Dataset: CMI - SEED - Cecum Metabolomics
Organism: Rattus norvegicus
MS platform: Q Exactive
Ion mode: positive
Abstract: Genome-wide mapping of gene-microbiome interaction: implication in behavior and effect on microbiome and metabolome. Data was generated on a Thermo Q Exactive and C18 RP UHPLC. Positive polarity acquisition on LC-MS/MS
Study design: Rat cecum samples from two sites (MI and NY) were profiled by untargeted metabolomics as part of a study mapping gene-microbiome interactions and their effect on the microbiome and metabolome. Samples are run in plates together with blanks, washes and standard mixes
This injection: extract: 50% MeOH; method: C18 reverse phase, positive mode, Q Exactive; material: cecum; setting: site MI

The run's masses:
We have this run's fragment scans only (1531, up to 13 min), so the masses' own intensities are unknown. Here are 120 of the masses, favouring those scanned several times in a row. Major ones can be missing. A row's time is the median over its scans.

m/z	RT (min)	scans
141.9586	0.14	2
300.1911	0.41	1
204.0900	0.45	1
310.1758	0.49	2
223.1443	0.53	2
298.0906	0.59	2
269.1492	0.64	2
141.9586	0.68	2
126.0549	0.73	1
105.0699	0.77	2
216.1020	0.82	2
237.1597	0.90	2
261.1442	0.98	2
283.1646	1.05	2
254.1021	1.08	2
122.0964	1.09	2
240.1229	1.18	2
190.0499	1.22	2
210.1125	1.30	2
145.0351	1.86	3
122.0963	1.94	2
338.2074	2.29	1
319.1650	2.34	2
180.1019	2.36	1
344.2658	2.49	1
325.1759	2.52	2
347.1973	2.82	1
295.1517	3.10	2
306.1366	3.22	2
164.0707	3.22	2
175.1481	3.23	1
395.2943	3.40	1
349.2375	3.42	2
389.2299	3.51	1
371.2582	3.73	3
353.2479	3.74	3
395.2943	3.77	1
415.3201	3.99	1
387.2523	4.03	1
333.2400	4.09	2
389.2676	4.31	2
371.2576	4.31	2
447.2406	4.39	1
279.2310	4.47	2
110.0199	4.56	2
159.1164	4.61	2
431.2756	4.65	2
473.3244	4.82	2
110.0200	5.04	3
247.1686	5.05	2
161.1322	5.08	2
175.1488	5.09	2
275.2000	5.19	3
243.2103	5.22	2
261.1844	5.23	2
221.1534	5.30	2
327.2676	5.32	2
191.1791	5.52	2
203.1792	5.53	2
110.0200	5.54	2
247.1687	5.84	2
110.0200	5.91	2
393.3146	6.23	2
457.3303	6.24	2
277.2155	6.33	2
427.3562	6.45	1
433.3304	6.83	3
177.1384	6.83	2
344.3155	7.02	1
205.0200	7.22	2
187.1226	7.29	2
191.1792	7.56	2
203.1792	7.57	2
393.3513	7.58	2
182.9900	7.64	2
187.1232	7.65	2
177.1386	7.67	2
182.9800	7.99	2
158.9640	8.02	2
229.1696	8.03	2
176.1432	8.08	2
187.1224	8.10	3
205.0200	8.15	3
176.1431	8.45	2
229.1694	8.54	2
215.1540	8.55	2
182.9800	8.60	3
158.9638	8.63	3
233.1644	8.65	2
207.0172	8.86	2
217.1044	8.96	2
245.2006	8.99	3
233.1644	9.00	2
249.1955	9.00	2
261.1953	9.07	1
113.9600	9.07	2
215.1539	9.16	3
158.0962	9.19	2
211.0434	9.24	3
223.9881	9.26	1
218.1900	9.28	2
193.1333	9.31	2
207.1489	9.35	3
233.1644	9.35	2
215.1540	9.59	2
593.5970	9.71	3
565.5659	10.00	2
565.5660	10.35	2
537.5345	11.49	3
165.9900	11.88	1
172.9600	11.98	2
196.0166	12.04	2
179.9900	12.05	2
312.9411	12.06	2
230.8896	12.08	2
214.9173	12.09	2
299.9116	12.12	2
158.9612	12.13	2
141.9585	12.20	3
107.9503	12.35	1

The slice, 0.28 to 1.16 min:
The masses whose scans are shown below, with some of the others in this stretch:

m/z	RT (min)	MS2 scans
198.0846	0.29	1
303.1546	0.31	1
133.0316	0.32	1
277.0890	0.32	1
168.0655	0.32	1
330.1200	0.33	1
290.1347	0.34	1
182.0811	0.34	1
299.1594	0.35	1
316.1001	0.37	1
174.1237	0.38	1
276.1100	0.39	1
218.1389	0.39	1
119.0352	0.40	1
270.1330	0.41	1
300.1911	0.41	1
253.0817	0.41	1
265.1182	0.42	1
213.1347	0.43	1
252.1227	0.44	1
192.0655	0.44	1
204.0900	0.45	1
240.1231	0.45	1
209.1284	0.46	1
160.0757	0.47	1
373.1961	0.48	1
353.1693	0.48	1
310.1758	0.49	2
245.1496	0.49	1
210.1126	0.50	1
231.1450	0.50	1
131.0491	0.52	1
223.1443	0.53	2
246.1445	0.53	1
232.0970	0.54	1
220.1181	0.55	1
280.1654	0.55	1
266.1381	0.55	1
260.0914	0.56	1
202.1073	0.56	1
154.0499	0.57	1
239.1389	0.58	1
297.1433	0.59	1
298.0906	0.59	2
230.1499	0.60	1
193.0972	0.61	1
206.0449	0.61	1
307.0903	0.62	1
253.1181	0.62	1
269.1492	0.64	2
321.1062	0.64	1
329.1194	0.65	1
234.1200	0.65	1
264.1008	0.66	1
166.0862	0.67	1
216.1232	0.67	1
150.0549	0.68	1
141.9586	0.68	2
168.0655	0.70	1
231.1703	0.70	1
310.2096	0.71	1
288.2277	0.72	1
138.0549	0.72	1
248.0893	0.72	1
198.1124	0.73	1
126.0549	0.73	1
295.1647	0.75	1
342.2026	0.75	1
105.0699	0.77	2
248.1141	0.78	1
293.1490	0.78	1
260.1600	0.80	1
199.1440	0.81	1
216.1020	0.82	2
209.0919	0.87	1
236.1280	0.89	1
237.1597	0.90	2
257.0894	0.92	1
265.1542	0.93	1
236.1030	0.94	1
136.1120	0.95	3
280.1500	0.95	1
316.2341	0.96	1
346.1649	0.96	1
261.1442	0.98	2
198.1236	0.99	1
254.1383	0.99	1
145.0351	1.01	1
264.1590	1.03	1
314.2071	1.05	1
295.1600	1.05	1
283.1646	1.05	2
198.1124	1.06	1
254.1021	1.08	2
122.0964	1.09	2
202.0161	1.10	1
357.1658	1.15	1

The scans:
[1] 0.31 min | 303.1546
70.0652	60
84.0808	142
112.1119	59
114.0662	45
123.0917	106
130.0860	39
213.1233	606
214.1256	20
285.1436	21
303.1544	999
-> Best ion formula, uncertain: C13H23N2O6+. This ion alone may not settle the call.
Peak assignments: m/z 303.1544 precursor | m/z 213.1233 C10H17N2O3+ (C3H6O3 lost) | m/z 130.0860 C6H12NO2+ (C7H11NO4 lost) | m/z 123.0917 C7H11N2+ (C6H12O6 lost) | m/z 112.1119 C7H14N+ (C6H9NO6 lost) | m/z 84.0808 C5H10N+ | m/z 70.0652 C4H8N+

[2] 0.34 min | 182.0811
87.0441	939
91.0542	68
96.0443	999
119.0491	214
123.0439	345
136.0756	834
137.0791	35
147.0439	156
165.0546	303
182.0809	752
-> Tentatively Tyrosine, NC(Cc1ccc(O)cc1)C(=O)O (C9H11NO3, [M+H]+).
Peak assignments: m/z 182.0809 precursor | m/z 165.0546 C9H9O3+ (NH3 lost) | m/z 147.0439 C9H7O2+ (H2O + NH3 lost) | m/z 136.0756 C8H10NO+ (CH2O2 lost) | m/z 123.0439 C7H7O2+ (C2H5NO lost) | m/z 119.0491 C8H7O+ (CH5NO2 lost) | m/z 96.0443 C5H6NO+ (C4H6O2 lost) | m/z 91.0542 C7H7+ (C2H5NO3 lost) | m/z 87.0441 C4H7O2+ (C5H5NO lost)
Candidates for C9H11NO3 [M+H]+, with the chance of each: Tyrosine, NC(Cc1ccc(O)cc1)C(=O)O 0.66 | other 0.34

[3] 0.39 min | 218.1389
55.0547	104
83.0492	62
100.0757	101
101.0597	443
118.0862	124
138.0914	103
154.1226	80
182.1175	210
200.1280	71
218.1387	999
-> The ion is C10H20NO4+.
Peak assignments: m/z 218.1387 precursor | m/z 200.1280 C10H18NO3+ (H2O lost) | m/z 182.1175 C10H16NO2+ (2 H2O lost) | m/z 154.1226 C9H16NO+ (CH2O2 + H2O lost) | m/z 138.0914 C8H12NO+ | m/z 118.0862 C5H12NO2+ (C5H8O2 lost) | m/z 101.0597 C5H9O2+ (C5H11NO2 lost) | m/z 100.0757 C5H10NO+ (C5H10O3 lost) | m/z 83.0492 C5H7O+ (C5H13NO3 lost) | m/z 55.0547 C4H7+ (C6H13NO4 lost)

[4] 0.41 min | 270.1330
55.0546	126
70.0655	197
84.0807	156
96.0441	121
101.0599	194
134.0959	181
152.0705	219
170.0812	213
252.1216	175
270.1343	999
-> Best ion formula, uncertain: C13H20NO5+. This ion alone may not settle the call.
Peak assignments: m/z 270.1343 precursor | m/z 170.0812 C8H12NO3+ (C5H8O2 lost) | m/z 152.0705 C8H10NO2+ (C5H10O3 lost) | m/z 134.0959 C9H12N+ (C4H8O5 lost) | m/z 101.0599 C5H9O2+ (C8H11NO3 lost) | m/z 96.0441 C5H6NO+ (C8H14O4 lost) | m/z 84.0807 C5H10N+ (C8H10O5 lost) | m/z 70.0655 C4H8N+ | m/z 55.0546 C4H7+

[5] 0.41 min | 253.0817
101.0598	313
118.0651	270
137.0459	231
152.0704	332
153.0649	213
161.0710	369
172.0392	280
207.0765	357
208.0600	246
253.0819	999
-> Likely formula C11H12N2O5 ([M+H]+, ion C11H13N2O5+).
Peak assignments: m/z 253.0819 precursor | m/z 208.0600 C10H10NO4+ (CH3NO lost) | m/z 207.0765 C10H11N2O3+ (CH2O2 lost) | m/z 172.0392 C10H6NO2+ | m/z 161.0710 C9H9N2O+ (C2H4O4 lost) | m/z 153.0649 C7H9N2O2+ (C4H4O3 lost) | m/z 152.0704 C8H10NO2+ (C3H3NO3 lost) | m/z 118.0651 C8H8N+ (C3H5NO5 lost) | m/z 101.0598 C5H9O2+ (C6H4N2O3 lost)
Candidates for C11H12N2O5 [M+H]+, with the chance of each: 2-[(2-aminobenzoyl)amino]butanedioic acid, Nc1ccccc1C(=O)NC(CC(=O)O)C(=O)O 0.10 | other 0.90

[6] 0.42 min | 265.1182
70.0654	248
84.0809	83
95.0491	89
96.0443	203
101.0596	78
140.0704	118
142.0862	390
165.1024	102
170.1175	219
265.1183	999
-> The ion is C13H17N2O4+.
Peak assignments: m/z 265.1183 precursor | m/z 165.1024 C9H13N2O+ (C4H4O3 lost) | m/z 142.0862 C7H12NO2+ (C6H5NO2 lost) | m/z 140.0704 C7H10NO2+ (C6H7NO2 lost) | m/z 101.0596 C5H9O2+ (C8H8N2O2 lost) | m/z 96.0443 C5H6NO+ (C8H11NO3 lost) | m/z 95.0491 C6H7O+ (C7H10N2O3 lost) | m/z 84.0809 C5H10N+ (C8H7NO4 lost) | m/z 70.0654 C4H8N+ (C9H9NO4 lost)

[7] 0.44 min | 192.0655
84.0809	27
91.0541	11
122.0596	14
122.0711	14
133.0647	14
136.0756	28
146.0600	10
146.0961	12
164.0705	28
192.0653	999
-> Best ion formula, uncertain: C10H10NO3+.
Peak assignments: m/z 192.0653 precursor | m/z 164.0705 C9H10NO2+ (CO lost) | m/z 146.0600 C9H8NO+ (CH2O2 lost) | m/z 136.0756 C8H10NO+ (C2O2 lost) | m/z 133.0647 C9H9O+ (CHNO2 lost) | m/z 122.0596 C7H8NO+ (C3H2O2 lost) | m/z 91.0541 C7H7+ (C3H3NO3 lost)

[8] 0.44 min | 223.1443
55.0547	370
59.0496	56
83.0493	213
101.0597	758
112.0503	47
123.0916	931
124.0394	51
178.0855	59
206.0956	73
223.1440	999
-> The ion is C12H19N2O2+.
Peak assignments: m/z 223.1440 precursor | m/z 178.0855 C10H12NO2+ (C2H7N lost) | m/z 124.0394 C6H6NO2+ (C6H13N lost) | m/z 123.0916 C7H11N2+ (C5H8O2 lost) | m/z 101.0597 C5H9O2+ (C7H10N2 lost) | m/z 83.0493 C5H7O+ (C7H12N2O lost) | m/z 59.0496 C3H7O+ (C9H12N2O lost) | m/z 55.0547 C4H7+ (C8H12N2O2 lost)

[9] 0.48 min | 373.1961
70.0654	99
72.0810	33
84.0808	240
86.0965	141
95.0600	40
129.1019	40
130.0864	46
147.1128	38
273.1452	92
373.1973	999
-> Best ion formula, uncertain: C17H29N2O7+. This ion alone may not settle the call.
Peak assignments: m/z 373.1973 precursor | m/z 273.1452 C12H21N2O5+ (C5H8O2 lost) | m/z 147.1128 C6H15N2O2+ | m/z 130.0864 C6H12NO2+ | m/z 129.1019 C6H13N2O+ | m/z 95.0600 C5H7N2+ | m/z 86.0965 C5H12N+ | m/z 84.0808 C5H10N+ | m/z 72.0810 C4H10N+ | m/z 70.0654 C4H8N+

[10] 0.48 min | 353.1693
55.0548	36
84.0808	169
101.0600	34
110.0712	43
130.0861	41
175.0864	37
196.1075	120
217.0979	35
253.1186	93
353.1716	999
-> Fragments with one fitting formula: 130.0861 C6H12NO2+, 110.0712 C5H8N3+, 101.0600 C5H9O2+, 84.0808 C5H10N+, 55.0548 C4H7+. Often a marker: 110.0712 (histidine immonium), 84.0808 (lysine or pipecolate immonium); isomers are possible.

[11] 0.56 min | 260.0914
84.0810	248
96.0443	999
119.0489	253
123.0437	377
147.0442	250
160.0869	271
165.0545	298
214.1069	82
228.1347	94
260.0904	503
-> Likely formula C14H14NO4 ([M]+, ion C14H14NO4+).
Peak assignments: m/z 260.0904 precursor | m/z 165.0545 C9H9O3+ (C5H5NO lost) | m/z 147.0442 C9H7O2+ (C5H7NO2 lost) | m/z 123.0437 C7H7O2+ (C7H7NO2 lost) | m/z 119.0489 C8H7O+ (C6H7NO3 lost) | m/z 96.0443 C5H6NO+ (C9H8O3 lost)
Candidates for C14H14NO4 [M]+, with the chance of each: O=C(O)C(Cc1ccc(O)cc1)[n+]1cccc(O)c1 (in silico) 0.18 | other 0.82

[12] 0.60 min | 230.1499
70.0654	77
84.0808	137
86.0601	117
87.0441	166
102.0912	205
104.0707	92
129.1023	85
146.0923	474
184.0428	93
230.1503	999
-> Best ion formula, uncertain: C10H20N3O3+. This spectrum alone may not be enough to confirm it.
Peak assignments: m/z 230.1503 precursor | m/z 146.0923 C5H12N3O2+ (C5H8O lost) | m/z 129.1023 C6H13N2O+ (C4H7NO2 lost) | m/z 104.0707 C4H10NO2+ (C6H10N2O lost) | m/z 102.0912 C5H12NO+ (C5H8N2O2 lost) | m/z 87.0441 C4H7O2+ (C6H13N3O lost) | m/z 86.0601 C4H8NO+ (C6H12N2O2 lost) | m/z 84.0808 C5H10N+ (C5H10N2O3 lost) | m/z 70.0654 C4H8N+ (C6H12N2O3 lost)
Candidates for C10H21N3O4 [M+H-H2O]+, with the chance of each: Thr-Lys, CC(O)C(N)C(=O)NC(CCCCN)C(=O)O 0.12 | other 0.88

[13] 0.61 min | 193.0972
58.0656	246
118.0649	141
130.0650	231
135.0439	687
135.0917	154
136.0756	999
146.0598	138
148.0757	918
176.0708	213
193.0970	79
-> The ion is C10H13N2O2+.
Peak assignments: m/z 193.0970 precursor | m/z 176.0708 C10H10NO2+ (NH3 lost) | m/z 148.0757 C9H10NO+ (CH3NO lost) | m/z 146.0598 C9H8NO+ (CH5NO lost) | m/z 136.0756 C8H10NO+ (C2H3NO lost) | m/z 135.0917 C8H11N2+ (C2H2O2 lost) | m/z 135.0439 C8H7O2+ (C2H6N2 lost) | m/z 130.0650 C9H8N+ (CH5NO2 lost) | m/z 118.0649 C8H8N+ (C2H5NO2 lost) | m/z 58.0656 C3H8N+ (C7H5NO2 lost)
Candidates for C10H12N2O2 [M+H]+, with the chance of each: N-[2-(3-aminopropanoyl)phenyl]formamide, NCCC(=O)c1ccccc1NC=O 0.44 | N-(2-acetylphenyl)-2-aminoacetamide, CC(=O)c1ccccc1NC(=O)CN 0.22 | other 0.34

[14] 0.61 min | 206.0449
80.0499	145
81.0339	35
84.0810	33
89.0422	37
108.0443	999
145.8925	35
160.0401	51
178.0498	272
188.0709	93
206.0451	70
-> The ion is C10H8NO4+.
Peak assignments: m/z 206.0451 precursor | m/z 178.0498 C9H8NO3+ (CO lost) | m/z 160.0401 C9H6NO2+ (CH2O2 lost) | m/z 108.0443 C6H6NO+ (C4H2O3 lost)

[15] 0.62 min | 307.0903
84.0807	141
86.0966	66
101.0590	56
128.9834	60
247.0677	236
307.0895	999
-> Fragments with one fitting formula: 86.0966 C5H12N+, 84.0807 C5H10N+. Often a marker: 86.0966 (leucine or isoleucine immonium), 84.0807 (lysine or pipecolate immonium); isomers are possible.

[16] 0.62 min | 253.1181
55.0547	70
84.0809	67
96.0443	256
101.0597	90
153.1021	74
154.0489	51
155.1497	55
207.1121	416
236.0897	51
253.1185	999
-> Best ion formula, uncertain: C12H17N2O4+.
Peak assignments: m/z 253.1185 precursor | m/z 207.1121 C11H15N2O2+ (CH2O2 lost) | m/z 154.0489 C7H8NO3+ (C5H9NO lost) | m/z 153.1021 C8H13N2O+ (C4H4O3 lost) | m/z 101.0597 C5H9O2+ (C7H8N2O2 lost) | m/z 96.0443 C5H6NO+ (C7H11NO3 lost) | m/z 84.0809 C5H10N+ (C7H7NO4 lost) | m/z 55.0547 C4H7+ (C8H10N2O4 lost)

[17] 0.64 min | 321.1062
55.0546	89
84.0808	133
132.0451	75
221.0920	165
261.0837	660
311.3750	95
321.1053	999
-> Fragments with one fitting formula: 84.0808 C5H10N+, 55.0546 C4H7+. Often a marker: 84.0808 (lysine or pipecolate immonium); isomers are possible.

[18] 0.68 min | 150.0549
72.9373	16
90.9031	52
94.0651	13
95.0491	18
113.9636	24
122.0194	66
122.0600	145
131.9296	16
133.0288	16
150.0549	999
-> The ion is C8H8NO2+.
Peak assignments: m/z 150.0549 precursor | m/z 133.0288 C8H5O2+ (NH3 lost) | m/z 122.0600 C7H8NO+ (CO lost) | m/z 95.0491 C6H7O+ (C2HNO lost) | m/z 94.0651 C6H8N+ (C2O2 lost)

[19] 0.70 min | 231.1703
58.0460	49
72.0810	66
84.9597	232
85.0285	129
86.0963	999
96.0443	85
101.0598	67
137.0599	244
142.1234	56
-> Likely formula C11H22N2O3 ([M+H]+, ion C11H23N2O3+). Likely class: Carboxylic acids and derivatives.
Peak assignments: m/z 142.1234 C8H16NO+ (C3H7NO2 lost) | m/z 101.0598 C5H9O2+ (C6H14N2O lost) | m/z 96.0443 C5H6NO+ | m/z 86.0963 C5H12N+ (C6H11NO3 lost) | m/z 85.0285 C4H5O2+ (C7H18N2O lost) | m/z 72.0810 C4H10N+ (C7H13NO3 lost)

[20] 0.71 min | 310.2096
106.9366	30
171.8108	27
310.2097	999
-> The ion is C14H29N3NaO3+. This ion alone may not settle the call.

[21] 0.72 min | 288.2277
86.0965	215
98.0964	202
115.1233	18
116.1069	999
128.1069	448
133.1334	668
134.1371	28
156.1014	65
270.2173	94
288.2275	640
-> Likely formula C14H29N3O3 ([M+H]+, ion C14H30N3O3+). Likely class: Carboxylic acids and derivatives.
Peak assignments: m/z 288.2275 precursor | m/z 270.2173 C14H28N3O2+ (H2O lost) | m/z 156.1014 C8H14NO2+ (C6H16N2O lost) | m/z 133.1334 C6H17N2O+ (C8H13NO2 lost) | m/z 128.1069 C7H14NO+ (C7H16N2O2 lost) | m/z 116.1069 C6H14NO+ (C8H16N2O2 lost) | m/z 98.0964 C6H12N+ (C8H18N2O3 lost) | m/z 86.0965 C5H12N+

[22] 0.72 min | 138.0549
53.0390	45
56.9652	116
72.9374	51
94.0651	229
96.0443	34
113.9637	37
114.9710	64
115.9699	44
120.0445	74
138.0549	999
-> The ion is C7H8NO2+.
Peak assignments: m/z 138.0549 precursor | m/z 120.0445 C7H6NO+ (H2O lost) | m/z 96.0443 C5H6NO+ (C2H2O lost) | m/z 94.0651 C6H8N+ (CO2 lost) | m/z 53.0390 C4H5+ (C3H3NO2 lost)

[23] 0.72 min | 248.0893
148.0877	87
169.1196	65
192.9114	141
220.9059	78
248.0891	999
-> The ion is C11H15NNaO4+. This ion alone may not settle the call.

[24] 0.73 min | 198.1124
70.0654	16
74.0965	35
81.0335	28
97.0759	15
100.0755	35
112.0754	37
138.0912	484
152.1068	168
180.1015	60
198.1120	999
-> The ion is C10H16NO3+.
Peak assignments: m/z 198.1120 precursor | m/z 180.1015 C10H14NO2+ (H2O lost) | m/z 152.1068 C9H14NO+ (CH2O2 lost) | m/z 138.0912 C8H12NO+ (C2H4O2 lost) | m/z 112.0754 C6H10NO+ (C4H6O2 lost) | m/z 100.0755 C5H10NO+ (C5H6O2 lost) | m/z 81.0335 C5H5O+ (C5H11NO2 lost) | m/z 74.0965 C4H12N+ (C6H4O3 lost)

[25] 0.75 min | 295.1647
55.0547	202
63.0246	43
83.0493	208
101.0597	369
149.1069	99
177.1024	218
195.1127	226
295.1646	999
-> The ion is C15H23N2O4+.
Peak assignments: m/z 295.1646 precursor | m/z 195.1127 C10H15N2O2+ (C5H8O2 lost) | m/z 177.1024 C10H13N2O+ (C5H10O3 lost) | m/z 149.1069 C9H13N2+ (C6H10O4 lost) | m/z 101.0597 C5H9O2+ (C10H14N2O2 lost) | m/z 83.0493 C5H7O+ | m/z 55.0547 C4H7+

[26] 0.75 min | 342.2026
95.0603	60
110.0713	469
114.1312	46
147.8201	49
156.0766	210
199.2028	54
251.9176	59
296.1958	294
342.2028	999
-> Likely formula C16H27N3O5 ([M+H]+, ion C16H28N3O5+). Likely class: Carboxylic acids and derivatives.
Peak assignments: m/z 342.2028 precursor | m/z 296.1958 C15H26N3O3+ (CH2O2 lost) | m/z 156.0766 C6H10N3O2+ (C10H18O3 lost) | m/z 110.0713 C5H8N3+ | m/z 95.0603 C5H7N2+
Candidates for C16H27N3O5 [M+H]+, with the chance of each: O=C(CC(O)CCCCCCCO)NC(Cc1cnc[nH]1)C(=O)O (in silico) 0.16 | other 0.84

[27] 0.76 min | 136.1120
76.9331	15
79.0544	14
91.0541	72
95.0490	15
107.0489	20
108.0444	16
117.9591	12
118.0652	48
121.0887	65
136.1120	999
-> The ion is C9H14N+.
Peak assignments: m/z 136.1120 precursor | m/z 121.0887 C8H11N+• | m/z 91.0541 C7H7+ (C2H7N lost) | m/z 79.0544 C6H7+ (C3H7N lost)

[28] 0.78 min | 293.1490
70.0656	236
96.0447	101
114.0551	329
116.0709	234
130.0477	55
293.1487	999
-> The ion is C15H21N2O4+.
Peak assignments: m/z 293.1487 precursor | m/z 116.0709 C5H10NO2+ (C10H11NO2 lost) | m/z 114.0551 C5H8NO2+ (C10H13NO2 lost) | m/z 96.0447 C5H6NO+ (C10H15NO3 lost) | m/z 70.0656 C4H8N+
Candidates for C15H20N2O4 [M+H]+, with the chance of each: O=C(O)C1CCCN1C(=O)CCCCn1ccccc1=O 0.30 | other 0.70

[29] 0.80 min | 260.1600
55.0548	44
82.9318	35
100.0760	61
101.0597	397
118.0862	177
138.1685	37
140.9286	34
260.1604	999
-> Likely formula C11H21N3O4 ([M+H]+, ion C11H22N3O4+).
Peak assignments: m/z 260.1604 precursor | m/z 118.0862 C5H12NO2+ (C6H10N2O2 lost) | m/z 101.0597 C5H9O2+ (C6H13N3O2 lost) | m/z 100.0760 C5H10NO+ (C6H12N2O3 lost) | m/z 55.0548 C4H7+

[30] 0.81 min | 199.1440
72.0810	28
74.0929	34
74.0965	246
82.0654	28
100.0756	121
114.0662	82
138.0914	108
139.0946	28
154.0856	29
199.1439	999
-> The ion is C10H19N2O2+.
Peak assignments: m/z 199.1439 precursor | m/z 154.0856 C8H12NO2+ (C2H7N lost) | m/z 138.0914 C8H12NO+ (C2H7NO lost) | m/z 100.0756 C5H10NO+ (C5H9NO lost) | m/z 82.0654 C5H8N+ (C5H11NO2 lost) | m/z 74.0965 C4H12N+ (C6H7NO2 lost) | m/z 72.0810 C4H10N+ (C6H9NO2 lost)
Candidates for C10H15NO2 [M+NH4]+, with the chance of each: Etilefrine, CCNCC(O)c1cccc(O)c1 0.26 | other 0.74

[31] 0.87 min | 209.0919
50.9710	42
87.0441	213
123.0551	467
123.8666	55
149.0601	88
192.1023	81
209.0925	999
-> Tentatively 4-(3-carbamoylpyridin-1-ium-1-yl)butanoic acid, NC(=O)c1ccc[n+](CCCC(=O)O)c1 (C10H13N2O3, [M]+).
Peak assignments: m/z 209.0925 precursor | m/z 149.0601 C9H9O2+ (CH4N2O lost) | m/z 123.0551 C6H7N2O+ (C4H6O2 lost) | m/z 87.0441 C4H7O2+ (C6H6N2O lost)
Candidates for C10H13N2O3 [M]+, with the chance of each: 4-(3-carbamoylpyridin-1-ium-1-yl)butanoic acid, NC(=O)c1ccc[n+](CCCC(=O)O)c1 0.69 | other 0.31

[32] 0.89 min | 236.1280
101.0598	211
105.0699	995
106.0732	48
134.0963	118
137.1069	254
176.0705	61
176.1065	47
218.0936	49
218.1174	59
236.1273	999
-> Likely formula C13H17NO3 ([M+H]+, ion C13H18NO3+).
Peak assignments: m/z 236.1273 precursor | m/z 218.1174 C13H16NO2+ (H2O lost) | m/z 176.1065 C11H14NO+ (C2H4O2 lost) | m/z 176.0705 C10H10NO2+ (C3H8O lost) | m/z 134.0963 C9H12N+ (C4H6O3 lost) | m/z 105.0699 C8H9+ (C5H9NO3 lost) | m/z 101.0598 C5H9O2+ (C8H9NO lost)

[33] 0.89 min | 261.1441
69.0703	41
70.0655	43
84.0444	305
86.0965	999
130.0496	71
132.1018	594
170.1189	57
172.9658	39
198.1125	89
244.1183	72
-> Level 2: gamma-Glutamylleucine | C11H20N2O5 | [M+H]+ | CC(C)CC(N=C(O)CCC(N)C(=O)O)C(=O)O Regioisomers cannot be ruled out by MS2.
Peak assignments: m/z 244.1183 C11H18NO5+ (NH3 lost) | m/z 198.1125 C10H16NO3+ (CH5NO2 lost) | m/z 132.1018 C6H14NO2+ (C5H7NO3 lost) | m/z 130.0496 C5H8NO3+ (C6H13NO2 lost) | m/z 86.0965 C5H12N+ (C6H9NO5 lost) | m/z 84.0444 C4H6NO+ (C7H15NO4 lost)

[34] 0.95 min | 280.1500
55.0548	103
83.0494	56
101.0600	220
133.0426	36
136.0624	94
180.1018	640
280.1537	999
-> Fragments with one fitting formula: 101.0600 C5H9O2+, 83.0494 C5H7O+, 55.0548 C4H7+.

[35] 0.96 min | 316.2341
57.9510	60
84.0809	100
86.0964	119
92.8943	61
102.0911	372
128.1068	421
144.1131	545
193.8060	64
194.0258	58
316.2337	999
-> Likely formula C14H29N5O3 ([M+H]+, ion C14H30N5O3+).
Peak assignments: m/z 316.2337 precursor | m/z 144.1131 C6H14N3O+ (C8H16N2O2 lost) | m/z 128.1068 C7H14NO+ (C7H16N4O2 lost) | m/z 102.0911 C5H12NO+ | m/z 86.0964 C5H12N+ | m/z 84.0809 C5H10N+

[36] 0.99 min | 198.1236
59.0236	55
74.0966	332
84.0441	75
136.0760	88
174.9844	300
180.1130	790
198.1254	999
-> Losses from the precursor: H2O to 180.1130. Fragments with one fitting formula: 136.0760 C8H10NO+, 84.0441 C4H6NO+, 74.0966 C4H12N+.

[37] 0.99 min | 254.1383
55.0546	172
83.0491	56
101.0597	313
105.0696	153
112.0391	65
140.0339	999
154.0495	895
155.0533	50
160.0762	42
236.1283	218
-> Best ion formula, uncertain: C13H20NO4+.
Peak assignments: m/z 236.1283 C13H18NO3+ (H2O lost) | m/z 160.0762 C10H10NO+ | m/z 154.0495 C7H8NO3+ (C6H12O lost) | m/z 140.0339 C6H6NO3+ (C7H14O lost) | m/z 112.0391 C5H6NO2+ (C8H14O2 lost) | m/z 105.0696 C8H9+ (C5H11NO4 lost) | m/z 101.0597 C5H9O2+ (C8H11NO2 lost) | m/z 83.0491 C5H7O+ (C8H13NO3 lost) | m/z 55.0546 C4H7+ (C9H13NO4 lost)

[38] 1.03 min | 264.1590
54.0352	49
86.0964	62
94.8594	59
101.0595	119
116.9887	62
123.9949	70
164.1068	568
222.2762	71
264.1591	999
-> Likely formula C15H21NO3 ([M+H]+, ion C15H22NO3+).
Peak assignments: m/z 264.1591 precursor | m/z 164.1068 C10H14NO+ (C5H8O2 lost) | m/z 101.0595 C5H9O2+ (C10H13NO lost) | m/z 86.0964 C5H12N+ (C10H10O3 lost)

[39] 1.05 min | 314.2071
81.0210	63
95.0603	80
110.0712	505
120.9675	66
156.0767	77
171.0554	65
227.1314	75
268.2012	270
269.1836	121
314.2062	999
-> The ion is C15H28N3O4+.
Peak assignments: m/z 314.2062 precursor | m/z 268.2012 C14H26N3O2+ (CH2O2 lost) | m/z 171.0554 C10H7N2O+ | m/z 156.0767 C6H10N3O2+ (C9H18O2 lost) | m/z 110.0712 C5H8N3+ | m/z 95.0603 C5H7N2+ | m/z 81.0210 C4H3NO+•

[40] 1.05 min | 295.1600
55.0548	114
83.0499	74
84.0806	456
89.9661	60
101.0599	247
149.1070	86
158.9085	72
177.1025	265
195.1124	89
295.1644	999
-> Fragments with one fitting formula: 149.1070 C9H13N2+, 84.0806 C5H10N+, 55.0548 C4H7+. Often a marker: 84.0806 (lysine or pipecolate immonium); isomers are possible.

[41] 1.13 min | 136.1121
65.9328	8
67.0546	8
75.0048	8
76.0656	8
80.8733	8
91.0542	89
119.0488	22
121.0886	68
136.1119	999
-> The ion is C9H14N+.
Peak assignments: m/z 136.1119 precursor | m/z 121.0886 C8H11N+• | m/z 91.0542 C7H7+ (C2H7N lost) | m/z 67.0546 C5H7+ (C4H7N lost)

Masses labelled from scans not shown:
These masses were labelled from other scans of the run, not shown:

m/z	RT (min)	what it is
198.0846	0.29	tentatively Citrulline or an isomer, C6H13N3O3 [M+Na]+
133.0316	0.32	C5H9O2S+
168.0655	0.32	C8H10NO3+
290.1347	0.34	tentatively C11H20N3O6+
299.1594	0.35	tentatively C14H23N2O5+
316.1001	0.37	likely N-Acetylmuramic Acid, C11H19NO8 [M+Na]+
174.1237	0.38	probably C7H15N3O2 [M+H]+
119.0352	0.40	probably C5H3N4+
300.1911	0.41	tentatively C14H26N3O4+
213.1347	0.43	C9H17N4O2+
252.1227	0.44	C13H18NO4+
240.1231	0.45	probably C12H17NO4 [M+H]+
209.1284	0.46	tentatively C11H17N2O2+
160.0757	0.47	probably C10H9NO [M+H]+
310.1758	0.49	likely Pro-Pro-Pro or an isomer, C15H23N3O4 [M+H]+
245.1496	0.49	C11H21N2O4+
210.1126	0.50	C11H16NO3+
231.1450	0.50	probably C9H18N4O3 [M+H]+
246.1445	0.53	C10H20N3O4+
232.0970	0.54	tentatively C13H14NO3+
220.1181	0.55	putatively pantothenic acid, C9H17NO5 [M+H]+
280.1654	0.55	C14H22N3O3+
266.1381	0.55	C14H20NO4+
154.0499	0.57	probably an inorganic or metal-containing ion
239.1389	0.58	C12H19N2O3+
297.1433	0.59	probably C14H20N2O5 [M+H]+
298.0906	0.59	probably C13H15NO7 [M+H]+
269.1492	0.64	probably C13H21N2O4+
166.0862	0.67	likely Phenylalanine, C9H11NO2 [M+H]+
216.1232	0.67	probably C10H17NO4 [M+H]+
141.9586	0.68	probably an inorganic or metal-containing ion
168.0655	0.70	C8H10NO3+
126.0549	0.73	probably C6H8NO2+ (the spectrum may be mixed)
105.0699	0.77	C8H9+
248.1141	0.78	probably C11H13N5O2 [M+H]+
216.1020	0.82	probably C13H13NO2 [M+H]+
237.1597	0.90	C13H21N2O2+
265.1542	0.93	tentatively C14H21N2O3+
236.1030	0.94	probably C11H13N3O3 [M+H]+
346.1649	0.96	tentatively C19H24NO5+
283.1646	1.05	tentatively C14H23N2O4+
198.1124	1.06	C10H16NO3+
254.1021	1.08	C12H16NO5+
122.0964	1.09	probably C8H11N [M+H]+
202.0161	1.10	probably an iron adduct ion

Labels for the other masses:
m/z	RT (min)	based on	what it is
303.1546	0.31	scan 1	tentatively C13H23N2O6+
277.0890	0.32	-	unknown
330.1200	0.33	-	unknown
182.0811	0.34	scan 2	tentatively Tyrosine, C9H11NO3 [M+H]+
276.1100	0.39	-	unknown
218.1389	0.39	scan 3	C10H20NO4+
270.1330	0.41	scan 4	tentatively C13H20NO5+
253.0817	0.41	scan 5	probably C11H12N2O5 [M+H]+
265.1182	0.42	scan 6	C13H17N2O4+
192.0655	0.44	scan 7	tentatively C10H10NO3+
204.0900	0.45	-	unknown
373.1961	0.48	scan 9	tentatively C17H29N2O7+
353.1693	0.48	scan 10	unknown
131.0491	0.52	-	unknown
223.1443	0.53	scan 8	C12H19N2O2+
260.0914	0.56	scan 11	probably C14H14NO4 [M]+
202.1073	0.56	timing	probably [M+H-H2O]+ of the molecule that gives 220.1181 (putatively pantothenic acid)
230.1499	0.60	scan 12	tentatively C10H20N3O3+
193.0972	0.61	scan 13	C10H13N2O2+
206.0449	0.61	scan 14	C10H8NO4+
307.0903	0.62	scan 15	unknown
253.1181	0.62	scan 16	tentatively C12H17N2O4+
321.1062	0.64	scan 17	unknown
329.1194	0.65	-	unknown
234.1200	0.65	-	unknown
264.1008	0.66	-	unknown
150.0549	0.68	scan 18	C8H8NO2+
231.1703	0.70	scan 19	probably C11H22N2O3 [M+H]+
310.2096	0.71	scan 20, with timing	probably [M+Na]+ of the molecule that gives 288.2277 (C14H29N3O3)
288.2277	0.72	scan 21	probably C14H29N3O3 [M+H]+
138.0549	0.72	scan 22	C7H8NO2+
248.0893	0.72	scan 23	probably C11H15NNaO4+
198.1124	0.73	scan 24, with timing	probably [M+H-H2O]+ of the molecule that gives 216.1232 (C10H17NO4)
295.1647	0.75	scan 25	C15H23N2O4+
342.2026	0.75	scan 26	probably C16H27N3O5 [M+H]+
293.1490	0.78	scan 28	C15H21N2O4+
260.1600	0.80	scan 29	probably C11H21N3O4 [M+H]+
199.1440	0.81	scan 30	C10H19N2O2+
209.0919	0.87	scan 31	tentatively 4-(3-carbamoylpyridin-1-ium-1-yl)butanoic acid, C10H13N2O3 [M]+
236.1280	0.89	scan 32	probably C13H17NO3 [M+H]+
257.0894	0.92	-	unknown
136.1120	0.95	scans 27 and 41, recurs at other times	C9H14N+ (perhaps background, or a peak's tail)
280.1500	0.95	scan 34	unknown
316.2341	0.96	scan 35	probably C14H29N5O3 [M+H]+
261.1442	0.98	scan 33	putatively gamma-Glutamylleucine or an isomer, C11H20N2O5 [M+H]+
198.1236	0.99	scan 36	unknown
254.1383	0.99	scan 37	tentatively C13H20NO4+
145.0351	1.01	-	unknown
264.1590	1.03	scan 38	probably C15H21NO3 [M+H]+
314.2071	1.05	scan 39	C15H28N3O4+
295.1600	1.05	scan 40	unknown
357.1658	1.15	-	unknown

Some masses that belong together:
- At 0.55 min, 2 masses probably come from one molecule, putatively pantothenic acid (C9H17NO5): 220.1181 [M+H]+ and 202.1073 [M+H-H2O]+.
- At 0.67 min, 2 masses probably come from one molecule, C10H17NO4: 216.1232 [M+H]+ and 198.1124 [M+H-H2O]+.
- At 0.72 min, 2 masses probably come from one molecule, C14H29N3O3: 288.2277 [M+H]+ and 310.2096 [M+Na]+.